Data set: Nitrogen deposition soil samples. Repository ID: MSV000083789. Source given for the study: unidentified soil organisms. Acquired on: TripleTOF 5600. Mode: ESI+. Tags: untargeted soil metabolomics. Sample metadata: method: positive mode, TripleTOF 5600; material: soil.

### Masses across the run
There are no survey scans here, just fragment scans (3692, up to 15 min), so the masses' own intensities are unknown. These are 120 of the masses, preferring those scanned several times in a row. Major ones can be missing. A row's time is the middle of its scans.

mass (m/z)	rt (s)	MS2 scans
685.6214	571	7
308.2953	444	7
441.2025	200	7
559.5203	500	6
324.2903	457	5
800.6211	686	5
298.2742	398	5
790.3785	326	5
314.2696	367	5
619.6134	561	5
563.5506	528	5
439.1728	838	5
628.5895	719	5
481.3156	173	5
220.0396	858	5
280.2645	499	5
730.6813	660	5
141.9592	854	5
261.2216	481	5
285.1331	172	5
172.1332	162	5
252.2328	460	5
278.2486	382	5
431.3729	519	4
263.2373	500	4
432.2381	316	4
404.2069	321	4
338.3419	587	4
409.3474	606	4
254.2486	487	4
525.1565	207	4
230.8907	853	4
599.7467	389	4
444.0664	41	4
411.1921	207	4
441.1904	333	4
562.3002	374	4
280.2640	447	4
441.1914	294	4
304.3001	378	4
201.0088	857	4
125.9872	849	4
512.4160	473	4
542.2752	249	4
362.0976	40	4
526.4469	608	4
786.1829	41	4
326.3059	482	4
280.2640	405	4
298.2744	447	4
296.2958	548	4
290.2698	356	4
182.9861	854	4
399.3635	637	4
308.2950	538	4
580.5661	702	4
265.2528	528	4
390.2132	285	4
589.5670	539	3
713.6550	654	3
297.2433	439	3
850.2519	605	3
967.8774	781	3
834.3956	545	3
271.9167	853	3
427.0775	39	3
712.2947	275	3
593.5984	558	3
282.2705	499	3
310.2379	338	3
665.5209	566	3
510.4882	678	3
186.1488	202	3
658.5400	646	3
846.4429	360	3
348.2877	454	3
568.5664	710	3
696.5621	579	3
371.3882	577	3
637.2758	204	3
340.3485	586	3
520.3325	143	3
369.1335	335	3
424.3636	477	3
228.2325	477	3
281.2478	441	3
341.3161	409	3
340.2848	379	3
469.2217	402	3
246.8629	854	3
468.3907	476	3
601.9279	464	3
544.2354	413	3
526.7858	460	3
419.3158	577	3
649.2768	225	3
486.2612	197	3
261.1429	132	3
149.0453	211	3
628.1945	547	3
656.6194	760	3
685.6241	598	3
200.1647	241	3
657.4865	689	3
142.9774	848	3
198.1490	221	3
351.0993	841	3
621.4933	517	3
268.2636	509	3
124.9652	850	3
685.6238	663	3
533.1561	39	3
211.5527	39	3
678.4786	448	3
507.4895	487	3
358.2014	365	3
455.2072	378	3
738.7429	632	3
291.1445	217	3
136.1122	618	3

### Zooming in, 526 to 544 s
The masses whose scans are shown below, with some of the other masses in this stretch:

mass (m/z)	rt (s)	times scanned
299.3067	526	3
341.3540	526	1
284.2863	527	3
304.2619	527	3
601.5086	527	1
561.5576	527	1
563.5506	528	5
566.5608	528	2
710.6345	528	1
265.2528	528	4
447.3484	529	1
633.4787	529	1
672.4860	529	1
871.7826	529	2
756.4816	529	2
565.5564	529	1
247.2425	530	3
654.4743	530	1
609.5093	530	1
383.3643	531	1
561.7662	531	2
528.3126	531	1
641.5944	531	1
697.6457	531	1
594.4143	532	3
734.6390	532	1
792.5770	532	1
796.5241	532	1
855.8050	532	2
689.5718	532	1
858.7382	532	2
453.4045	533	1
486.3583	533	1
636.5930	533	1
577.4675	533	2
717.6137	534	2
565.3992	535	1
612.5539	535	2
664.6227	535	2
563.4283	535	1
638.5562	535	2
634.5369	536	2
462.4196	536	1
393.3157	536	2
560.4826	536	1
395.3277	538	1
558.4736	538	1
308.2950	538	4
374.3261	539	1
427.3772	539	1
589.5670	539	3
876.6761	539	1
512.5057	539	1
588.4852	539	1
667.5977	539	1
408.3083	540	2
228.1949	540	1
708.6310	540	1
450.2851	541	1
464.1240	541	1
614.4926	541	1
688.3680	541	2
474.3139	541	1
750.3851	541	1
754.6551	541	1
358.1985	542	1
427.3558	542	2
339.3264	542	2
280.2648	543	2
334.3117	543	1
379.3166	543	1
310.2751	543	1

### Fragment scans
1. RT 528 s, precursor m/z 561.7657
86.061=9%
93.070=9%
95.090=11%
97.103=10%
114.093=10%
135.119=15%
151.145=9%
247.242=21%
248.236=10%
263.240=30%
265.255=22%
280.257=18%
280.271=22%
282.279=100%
Low-mass fragments fit 114.093 C6H12NO+, 86.061 C4H8NO+.

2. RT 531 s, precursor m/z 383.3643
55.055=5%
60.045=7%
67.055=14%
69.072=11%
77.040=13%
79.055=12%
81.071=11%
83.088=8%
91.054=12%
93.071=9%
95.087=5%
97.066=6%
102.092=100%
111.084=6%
Tentative composition C23H47N2O2+.
Assigned peaks:
55.055 C4H7+
60.045 C2H6NO+
67.055 C5H7+
69.072 C5H9+
77.040 C6H5+
79.055 C6H7+
81.071 C6H9+
91.054 C7H7+
93.071 C7H9+
95.087 C7H11+
97.066 C6H9O+
102.092 C5H12NO+

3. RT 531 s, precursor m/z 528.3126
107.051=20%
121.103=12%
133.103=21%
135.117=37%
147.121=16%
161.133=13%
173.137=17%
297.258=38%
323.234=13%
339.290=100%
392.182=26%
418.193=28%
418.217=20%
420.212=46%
Low-mass fragments fit 161.133 C12H17+.

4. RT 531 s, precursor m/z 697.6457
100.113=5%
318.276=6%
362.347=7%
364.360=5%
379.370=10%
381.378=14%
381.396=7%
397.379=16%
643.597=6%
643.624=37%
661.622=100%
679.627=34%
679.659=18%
Likely formula C42H84N2O5 ([M+H]+, ion C42H85N2O5+).
Assigned peaks:
100.113 C6H14N+
364.360 C24H46NO+
379.370 C24H47N2O+
397.379 C24H49N2O2+
643.597 C38H79N2O5+ (loss of C4H6)
643.624 C40H83O5+ (loss of C2H2N2)
661.622 C42H81N2O3+ (loss of 2 H2O)

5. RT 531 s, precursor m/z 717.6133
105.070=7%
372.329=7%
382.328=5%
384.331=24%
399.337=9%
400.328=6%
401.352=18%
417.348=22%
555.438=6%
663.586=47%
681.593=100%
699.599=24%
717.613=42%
Likely formula C44H80N2O5 ([M+H]+, ion C44H81N2O5+).
Assigned peaks:
105.070 C8H9+
372.329 C25H42NO+
399.337 C26H43N2O+
401.352 C26H45N2O+
417.348 C26H45N2O2+
663.586 C44H75N2O2+ (loss of 3 H2O)
681.593 C44H77N2O3+ (loss of 2 H2O)
717.613 precursor

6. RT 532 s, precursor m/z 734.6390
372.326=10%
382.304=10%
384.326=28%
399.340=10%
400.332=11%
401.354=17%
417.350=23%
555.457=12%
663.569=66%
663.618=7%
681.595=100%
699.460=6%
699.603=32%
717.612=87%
Elutes with scan 5, and together they fit one molecule, C44H80N2O5, as [M+H]+ there and [M+NH4]+ here. So this ion is probably C44H84N3O5+.
Assigned peaks:
382.304 C21H40N3O3+
399.340 C26H43N2O+
400.332 C25H42N3O+
401.354 C26H45N2O+
417.350 C26H45N2O2+
663.569 C40H75N2O5+ (loss of C4H9N)
681.595 C44H77N2O3+ (loss of 2 H2O + NH3)
699.603 C44H79N2O4+ (loss of H2O + NH3)
717.612 C44H81N2O5+ (loss of NH3)

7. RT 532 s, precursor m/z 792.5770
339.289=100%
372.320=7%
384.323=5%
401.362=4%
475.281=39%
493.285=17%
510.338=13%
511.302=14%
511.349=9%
Tentative composition C42H83NO10P+.
Assigned peaks:
339.289 C21H39O3+
401.362 C24H49O4+
475.281 C24H44O7P+
511.302 C24H48O9P+

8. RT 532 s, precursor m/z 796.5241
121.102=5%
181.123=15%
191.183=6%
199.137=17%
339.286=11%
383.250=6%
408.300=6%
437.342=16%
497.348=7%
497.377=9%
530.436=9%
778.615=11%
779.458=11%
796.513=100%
Tentative composition C43H74NO12+.
Assigned peaks:
121.102 C9H13+
181.123 C11H17O2+
408.300 C20H42NO7+
437.342 C30H45O2+
497.348 C28H49O7+

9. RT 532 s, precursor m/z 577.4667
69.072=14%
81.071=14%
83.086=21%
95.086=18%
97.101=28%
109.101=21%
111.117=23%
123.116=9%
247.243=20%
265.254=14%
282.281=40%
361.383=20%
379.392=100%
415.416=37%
[M+H]+ of C32H64O8; probably CC(O)CCCCCCCCCCCCCCCCCCCCCC(O)CCOC1OC(CO)C(O)C(O)C1O or a near isomer. Class: Fatty Acyls.
Assigned peaks:
81.071 C6H9+
83.086 C6H11+
95.086 C7H11+
97.101 C7H13+
109.101 C8H13+
111.117 C8H15+
123.116 C9H15+
247.243 C18H31+
265.254 C18H33O+
379.392 C26H51O+
415.416 C26H55O3+
Candidates for C32H64O8 [M+H]+, with the chance of each:
CC(O)CCCCCCCCCCCCCCCCCCCCCC(O)CCOC1OC(CO)C(O)C(O)C1O, p=0.40
something else, p=0.60

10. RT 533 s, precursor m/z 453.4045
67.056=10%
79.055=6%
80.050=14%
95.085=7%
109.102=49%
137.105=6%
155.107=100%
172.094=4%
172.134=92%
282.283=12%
Formula candidates: C27H53N2O3+ 0.82. If right, neutral C27H52N2O3, [M+H]+. Assuming C27H53N2O3+: peaks explained: 172.134 C9H18NO2+, 155.107 C9H15O2+, 109.102 C8H13+, 95.085 C7H11+, 80.050 C5H6N+, 79.055 C6H7+.

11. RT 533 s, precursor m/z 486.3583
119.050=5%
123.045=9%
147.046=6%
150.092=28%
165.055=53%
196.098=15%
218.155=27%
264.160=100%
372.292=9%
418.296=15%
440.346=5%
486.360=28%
Likely Melearoride A, CCCCCC1CCC(C)CCCCC(=O)N(C)C(Cc2ccc(OCC=C(C)C)cc2)C(=O)O1 (C30H47NO4, [M+H]+).
Assigned peaks:
119.050 C8H7O+
123.045 C7H7O2+
147.046 C9H7O2+
150.092 C9H12NO+
165.055 C9H9O3+
196.098 C10H14NO3+
218.155 C14H20NO+
264.160 C15H22NO3+
372.292 C24H38NO2+
418.296 C25H40NO4+ (loss of C5H8)
486.360 precursor
Candidates for C30H47NO4 [M+H]+, with the chance of each:
Melearoride A, CCCCCC1CCC(C)CCCCC(=O)N(C)C(Cc2ccc(OCC=C(C)C)cc2)C(=O)O1, p=0.74
something else, p=0.26

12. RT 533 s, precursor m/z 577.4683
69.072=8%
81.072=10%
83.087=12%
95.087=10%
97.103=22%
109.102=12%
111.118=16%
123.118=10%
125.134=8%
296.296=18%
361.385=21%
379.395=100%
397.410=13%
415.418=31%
C32H64O8, [M+H]+: CC(O)CCCCCCCCCCCCCCCCCCCCCC(O)CCOC1OC(CO)C(O)C(O)C1O or an isomer (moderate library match). Chain, branch and double-bond positions are not determined. Class: Fatty Acyls.
Assigned peaks:
97.103 C7H13+
109.102 C8H13+
111.118 C8H15+
123.118 C9H15+
125.134 C9H17+
379.395 C26H51O+
415.418 C26H55O3+

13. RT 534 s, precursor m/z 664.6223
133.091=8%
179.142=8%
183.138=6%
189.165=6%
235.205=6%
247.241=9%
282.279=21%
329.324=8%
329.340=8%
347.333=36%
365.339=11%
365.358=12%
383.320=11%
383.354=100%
Formula candidates: C42H82NO4+ 0.68. Assuming C42H82NO4+: fragments: 383.354 C24H47O3+, 383.320 C23H43O4+, 365.339 C24H45O2+, 347.333 C24H43O+, 329.340 C21H45O2+, 329.324 C24H41+, 282.279 C18H36NO+, 247.241 C18H31+, 235.205 C16H27O+, 189.165 C14H21+, 183.138 C11H19O2+, 179.142 C12H19O+.

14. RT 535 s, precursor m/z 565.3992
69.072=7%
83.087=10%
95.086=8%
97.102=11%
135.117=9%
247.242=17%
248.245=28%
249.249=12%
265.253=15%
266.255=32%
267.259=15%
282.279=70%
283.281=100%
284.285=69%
Low-mass fragments fit 97.102 C7H13+, 95.086 C7H11+, 83.087 C6H11+, 69.072 C5H9+.

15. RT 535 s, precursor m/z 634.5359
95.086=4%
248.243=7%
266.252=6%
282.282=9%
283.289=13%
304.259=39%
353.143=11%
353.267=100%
Tentative composition C37H73NNaO5+. Another ion of the same compound would help confirm this.
Assigned peaks:
95.086 C7H11+
282.282 C18H36NO+
304.259 C18H35NNaO+

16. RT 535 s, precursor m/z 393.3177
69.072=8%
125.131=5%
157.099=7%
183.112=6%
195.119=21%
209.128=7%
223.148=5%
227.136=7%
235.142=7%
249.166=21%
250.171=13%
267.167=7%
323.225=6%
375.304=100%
Likely formula C28H40O ([M+H]+, ion C28H41O+).
Assigned peaks:
195.119 C15H15+
223.148 C17H19+
249.166 C19H21+
375.304 C28H39+ (loss of H2O)

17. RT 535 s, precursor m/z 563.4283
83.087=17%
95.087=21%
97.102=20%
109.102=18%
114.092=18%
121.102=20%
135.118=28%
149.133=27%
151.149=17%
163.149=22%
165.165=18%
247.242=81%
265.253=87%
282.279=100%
Ion formula C32H60NaO6+; adduct and structure open. Another ion of the same compound would help confirm this.
Assigned peaks:
83.087 C6H11+
95.087 C7H11+
97.102 C7H13+
109.102 C8H13+
121.102 C9H13+
135.118 C10H15+
149.133 C11H17+
151.149 C11H19+
163.149 C12H19+
165.165 C12H21+

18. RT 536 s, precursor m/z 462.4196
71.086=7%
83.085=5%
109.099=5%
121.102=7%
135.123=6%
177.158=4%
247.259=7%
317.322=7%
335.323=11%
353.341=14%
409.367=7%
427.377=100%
A weak lead: MG 23:0;O, C26H52O5, [M+NH4]+. This scan alone may not settle the call.
Assigned peaks:
71.086 C5H11+
83.085 C6H11+
121.102 C9H13+
317.322 C23H41+
353.341 C23H45O2+
409.367 C26H49O3+ (loss of 2 H2O + NH3)
427.377 C26H51O4+ (loss of H2O + NH3)

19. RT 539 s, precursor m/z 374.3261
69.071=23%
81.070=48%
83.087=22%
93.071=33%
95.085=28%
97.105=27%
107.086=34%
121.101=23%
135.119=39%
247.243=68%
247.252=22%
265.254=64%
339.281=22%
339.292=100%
Ion formula C21H44NO4+; adduct and structure open. Class: Glycerolipids.
Assigned peaks:
69.071 C5H9+
81.070 C6H9+
83.087 C6H11+
93.071 C7H9+
95.085 C7H11+
107.086 C8H11+
121.101 C9H13+
135.119 C10H15+
247.243 C18H31+
265.254 C18H33O+
339.292 C21H39O3+ (loss of H2O + NH3)

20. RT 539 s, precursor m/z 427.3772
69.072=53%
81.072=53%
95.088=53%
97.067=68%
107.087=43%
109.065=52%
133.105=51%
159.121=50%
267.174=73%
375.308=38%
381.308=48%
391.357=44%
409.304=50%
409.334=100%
Precursor loses 2 H2O to 391.357. Low-mass fragments fit 107.087 C8H11+, 81.072 C6H9+.

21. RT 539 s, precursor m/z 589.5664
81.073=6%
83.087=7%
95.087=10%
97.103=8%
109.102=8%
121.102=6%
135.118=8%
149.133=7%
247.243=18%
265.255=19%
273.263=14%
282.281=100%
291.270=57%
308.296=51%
Likely formula C38H72N2O2 ([M+H]+, ion C38H73N2O2+).
Assigned peaks:
83.087 C6H11+
95.087 C7H11+
109.102 C8H13+
121.102 C9H13+
135.118 C10H15+
149.133 C11H17+
247.243 C18H31+
265.255 C18H33O+
282.281 C18H36NO+
291.270 C20H35O+
308.296 C20H38NO+

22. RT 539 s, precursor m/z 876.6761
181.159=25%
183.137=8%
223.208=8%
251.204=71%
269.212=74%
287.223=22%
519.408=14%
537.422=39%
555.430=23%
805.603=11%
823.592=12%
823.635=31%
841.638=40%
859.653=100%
Precursor loses NH3 to 859.653, H2O + NH3 to 841.638.

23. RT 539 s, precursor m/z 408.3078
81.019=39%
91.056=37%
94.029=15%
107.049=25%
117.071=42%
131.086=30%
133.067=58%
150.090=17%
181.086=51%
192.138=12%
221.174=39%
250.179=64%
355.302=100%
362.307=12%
Low-mass fragments fit 117.071 C9H9+.

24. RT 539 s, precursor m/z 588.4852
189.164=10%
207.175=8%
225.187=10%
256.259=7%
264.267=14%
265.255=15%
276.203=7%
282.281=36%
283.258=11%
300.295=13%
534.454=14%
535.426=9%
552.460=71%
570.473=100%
Likely formula C33H65NO7 ([M+H]+, ion C33H66NO7+).
Assigned peaks:
189.164 C14H21+
207.175 C14H23O+
225.187 C14H25O2+
264.267 C18H34N+
265.255 C18H33O+
282.281 C18H36NO+
534.454 C33H60NO4+ (loss of 3 H2O)
552.460 C33H62NO5+ (loss of 2 H2O)
570.473 C33H64NO6+ (loss of H2O)

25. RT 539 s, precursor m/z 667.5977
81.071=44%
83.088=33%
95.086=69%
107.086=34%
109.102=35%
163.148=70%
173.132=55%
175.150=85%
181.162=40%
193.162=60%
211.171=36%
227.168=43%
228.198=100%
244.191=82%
Low-mass fragments fit 109.102 C8H13+, 107.086 C8H11+, 95.086 C7H11+, 81.071 C6H9+. Formula candidates: C40H79N2O5+ 0.20.

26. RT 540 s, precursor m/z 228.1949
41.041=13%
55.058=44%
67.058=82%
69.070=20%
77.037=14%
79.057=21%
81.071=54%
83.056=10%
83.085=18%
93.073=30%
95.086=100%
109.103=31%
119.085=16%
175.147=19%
Ion formula C13H26NO2+; adduct and structure open. This scan alone may not settle the call. Much of the strong signal is not assigned to this ion.

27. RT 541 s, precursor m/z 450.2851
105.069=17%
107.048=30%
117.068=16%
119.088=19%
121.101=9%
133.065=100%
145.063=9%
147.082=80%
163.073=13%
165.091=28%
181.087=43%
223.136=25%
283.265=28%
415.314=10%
Ion formula C25H40NO6+; adduct and structure open. Class: Benzene and substituted derivatives.
Assigned peaks:
105.069 C8H9+
107.048 C7H7O+
121.101 C9H13+
133.065 C9H9O+
147.082 C10H11O+
165.091 C10H13O2+
181.087 C10H13O3+
283.265 C18H35O2+

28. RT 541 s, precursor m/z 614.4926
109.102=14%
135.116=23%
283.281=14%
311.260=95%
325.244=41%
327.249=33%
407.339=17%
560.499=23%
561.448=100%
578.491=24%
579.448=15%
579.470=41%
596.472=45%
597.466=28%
Precursor loses NH3 to 597.466. Low-mass fragments fit 109.102 C8H13+.

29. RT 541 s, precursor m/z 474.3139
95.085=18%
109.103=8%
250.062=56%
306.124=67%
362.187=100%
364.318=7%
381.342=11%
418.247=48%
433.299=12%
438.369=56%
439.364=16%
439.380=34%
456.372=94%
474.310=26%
Unassigned.

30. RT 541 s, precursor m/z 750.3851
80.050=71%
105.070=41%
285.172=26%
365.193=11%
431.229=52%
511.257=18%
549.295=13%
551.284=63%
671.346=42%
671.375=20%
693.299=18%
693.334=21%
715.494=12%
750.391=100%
Low-mass fragments fit 105.070 C8H9+, 80.050 C5H6N+. Formula candidates: C42H56NO11+ 0.19.

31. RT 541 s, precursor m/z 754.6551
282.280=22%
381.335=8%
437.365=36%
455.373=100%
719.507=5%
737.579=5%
Formula candidates: C45H88NO7+ 0.55. If right, neutral C45H87NO7, [M+H]+. Assuming C45H88NO7+: peaks explained: 455.373 C27H51O5+, 437.365 C27H49O4+, 381.335 C24H45O3+, 282.280 C18H36NO+.

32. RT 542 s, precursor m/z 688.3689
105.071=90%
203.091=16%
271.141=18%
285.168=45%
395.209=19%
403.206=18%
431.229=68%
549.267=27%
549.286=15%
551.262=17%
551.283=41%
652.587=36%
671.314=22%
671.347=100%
Precursor loses NH3 to 671.347. Low-mass fragments fit 105.071 C8H9+. Formula candidates: C35H55NNaO11+ 0.08.

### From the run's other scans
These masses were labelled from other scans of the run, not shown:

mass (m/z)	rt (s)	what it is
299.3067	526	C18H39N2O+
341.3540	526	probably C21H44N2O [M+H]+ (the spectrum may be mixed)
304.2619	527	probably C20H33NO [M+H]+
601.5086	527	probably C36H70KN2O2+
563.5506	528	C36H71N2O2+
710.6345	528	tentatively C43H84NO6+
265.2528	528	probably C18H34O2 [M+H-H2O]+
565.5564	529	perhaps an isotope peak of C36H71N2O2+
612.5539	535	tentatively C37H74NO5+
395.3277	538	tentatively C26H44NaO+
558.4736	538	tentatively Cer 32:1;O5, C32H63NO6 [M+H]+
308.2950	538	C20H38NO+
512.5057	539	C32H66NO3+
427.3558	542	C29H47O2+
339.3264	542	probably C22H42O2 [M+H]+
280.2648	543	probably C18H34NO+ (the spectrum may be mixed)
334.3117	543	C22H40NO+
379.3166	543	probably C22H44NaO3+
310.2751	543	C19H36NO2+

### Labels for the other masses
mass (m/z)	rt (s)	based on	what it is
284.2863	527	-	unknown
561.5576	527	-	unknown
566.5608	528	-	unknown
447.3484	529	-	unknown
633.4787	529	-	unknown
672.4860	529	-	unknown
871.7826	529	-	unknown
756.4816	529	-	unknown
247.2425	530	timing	probably [M+H-2H2O]+ of the molecule that gives 265.2528 (C18H34O2)
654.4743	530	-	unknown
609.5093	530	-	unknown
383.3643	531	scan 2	tentatively C23H47N2O2+
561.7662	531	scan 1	unknown
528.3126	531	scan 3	unknown
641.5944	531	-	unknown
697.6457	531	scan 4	probably C42H84N2O5 [M+H]+
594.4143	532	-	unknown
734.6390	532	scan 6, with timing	probably [M+NH4]+ of the molecule that gives 717.6137 (C44H80N2O5)
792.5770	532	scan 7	tentatively C42H83NO10P+
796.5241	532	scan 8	tentatively C43H74NO12+
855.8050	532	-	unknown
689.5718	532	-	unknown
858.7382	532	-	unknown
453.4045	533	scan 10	unknown
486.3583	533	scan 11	likely Melearoride A, C30H47NO4 [M+H]+
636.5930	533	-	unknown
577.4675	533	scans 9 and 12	likely CC(O)CCCCCCCCCCCCCCCCCCCCCC(O)CCOC1OC(CO)C(O)C(O)C1O or an isomer, C32H64O8 [M+H]+
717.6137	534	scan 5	probably C44H80N2O5 [M+H]+
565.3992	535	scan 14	unknown
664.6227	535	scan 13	unknown
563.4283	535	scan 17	probably C32H60NaO6+
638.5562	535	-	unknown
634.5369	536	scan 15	tentatively C37H73NNaO5+
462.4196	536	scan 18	tentatively MG 23:0;O, C26H52O5 [M+NH4]+
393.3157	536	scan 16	probably C28H40O [M+H]+
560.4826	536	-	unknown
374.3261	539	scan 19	C21H44NO4+
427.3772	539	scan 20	unknown
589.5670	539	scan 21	probably C38H72N2O2 [M+H]+
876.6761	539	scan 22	unknown
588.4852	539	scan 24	probably C33H65NO7 [M+H]+
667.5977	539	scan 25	unknown
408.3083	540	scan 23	unknown
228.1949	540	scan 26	probably C13H26NO2+ (the spectrum may be mixed)
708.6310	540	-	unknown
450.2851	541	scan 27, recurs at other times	C25H40NO6+ (perhaps background, or a peak's tail)
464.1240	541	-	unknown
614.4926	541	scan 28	unknown
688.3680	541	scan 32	unknown
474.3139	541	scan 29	unknown
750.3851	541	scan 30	unknown
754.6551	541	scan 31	unknown
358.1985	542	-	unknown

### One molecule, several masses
- At 528 s, 2 masses probably come from one molecule, C18H34O2: 265.2528 [M+H-H2O]+ and 247.2425 [M+H-2H2O]+.
- At 534 s, 2 masses probably come from one molecule, C44H80N2O5: 717.6137 [M+H]+ and 734.6390 [M+NH4]+.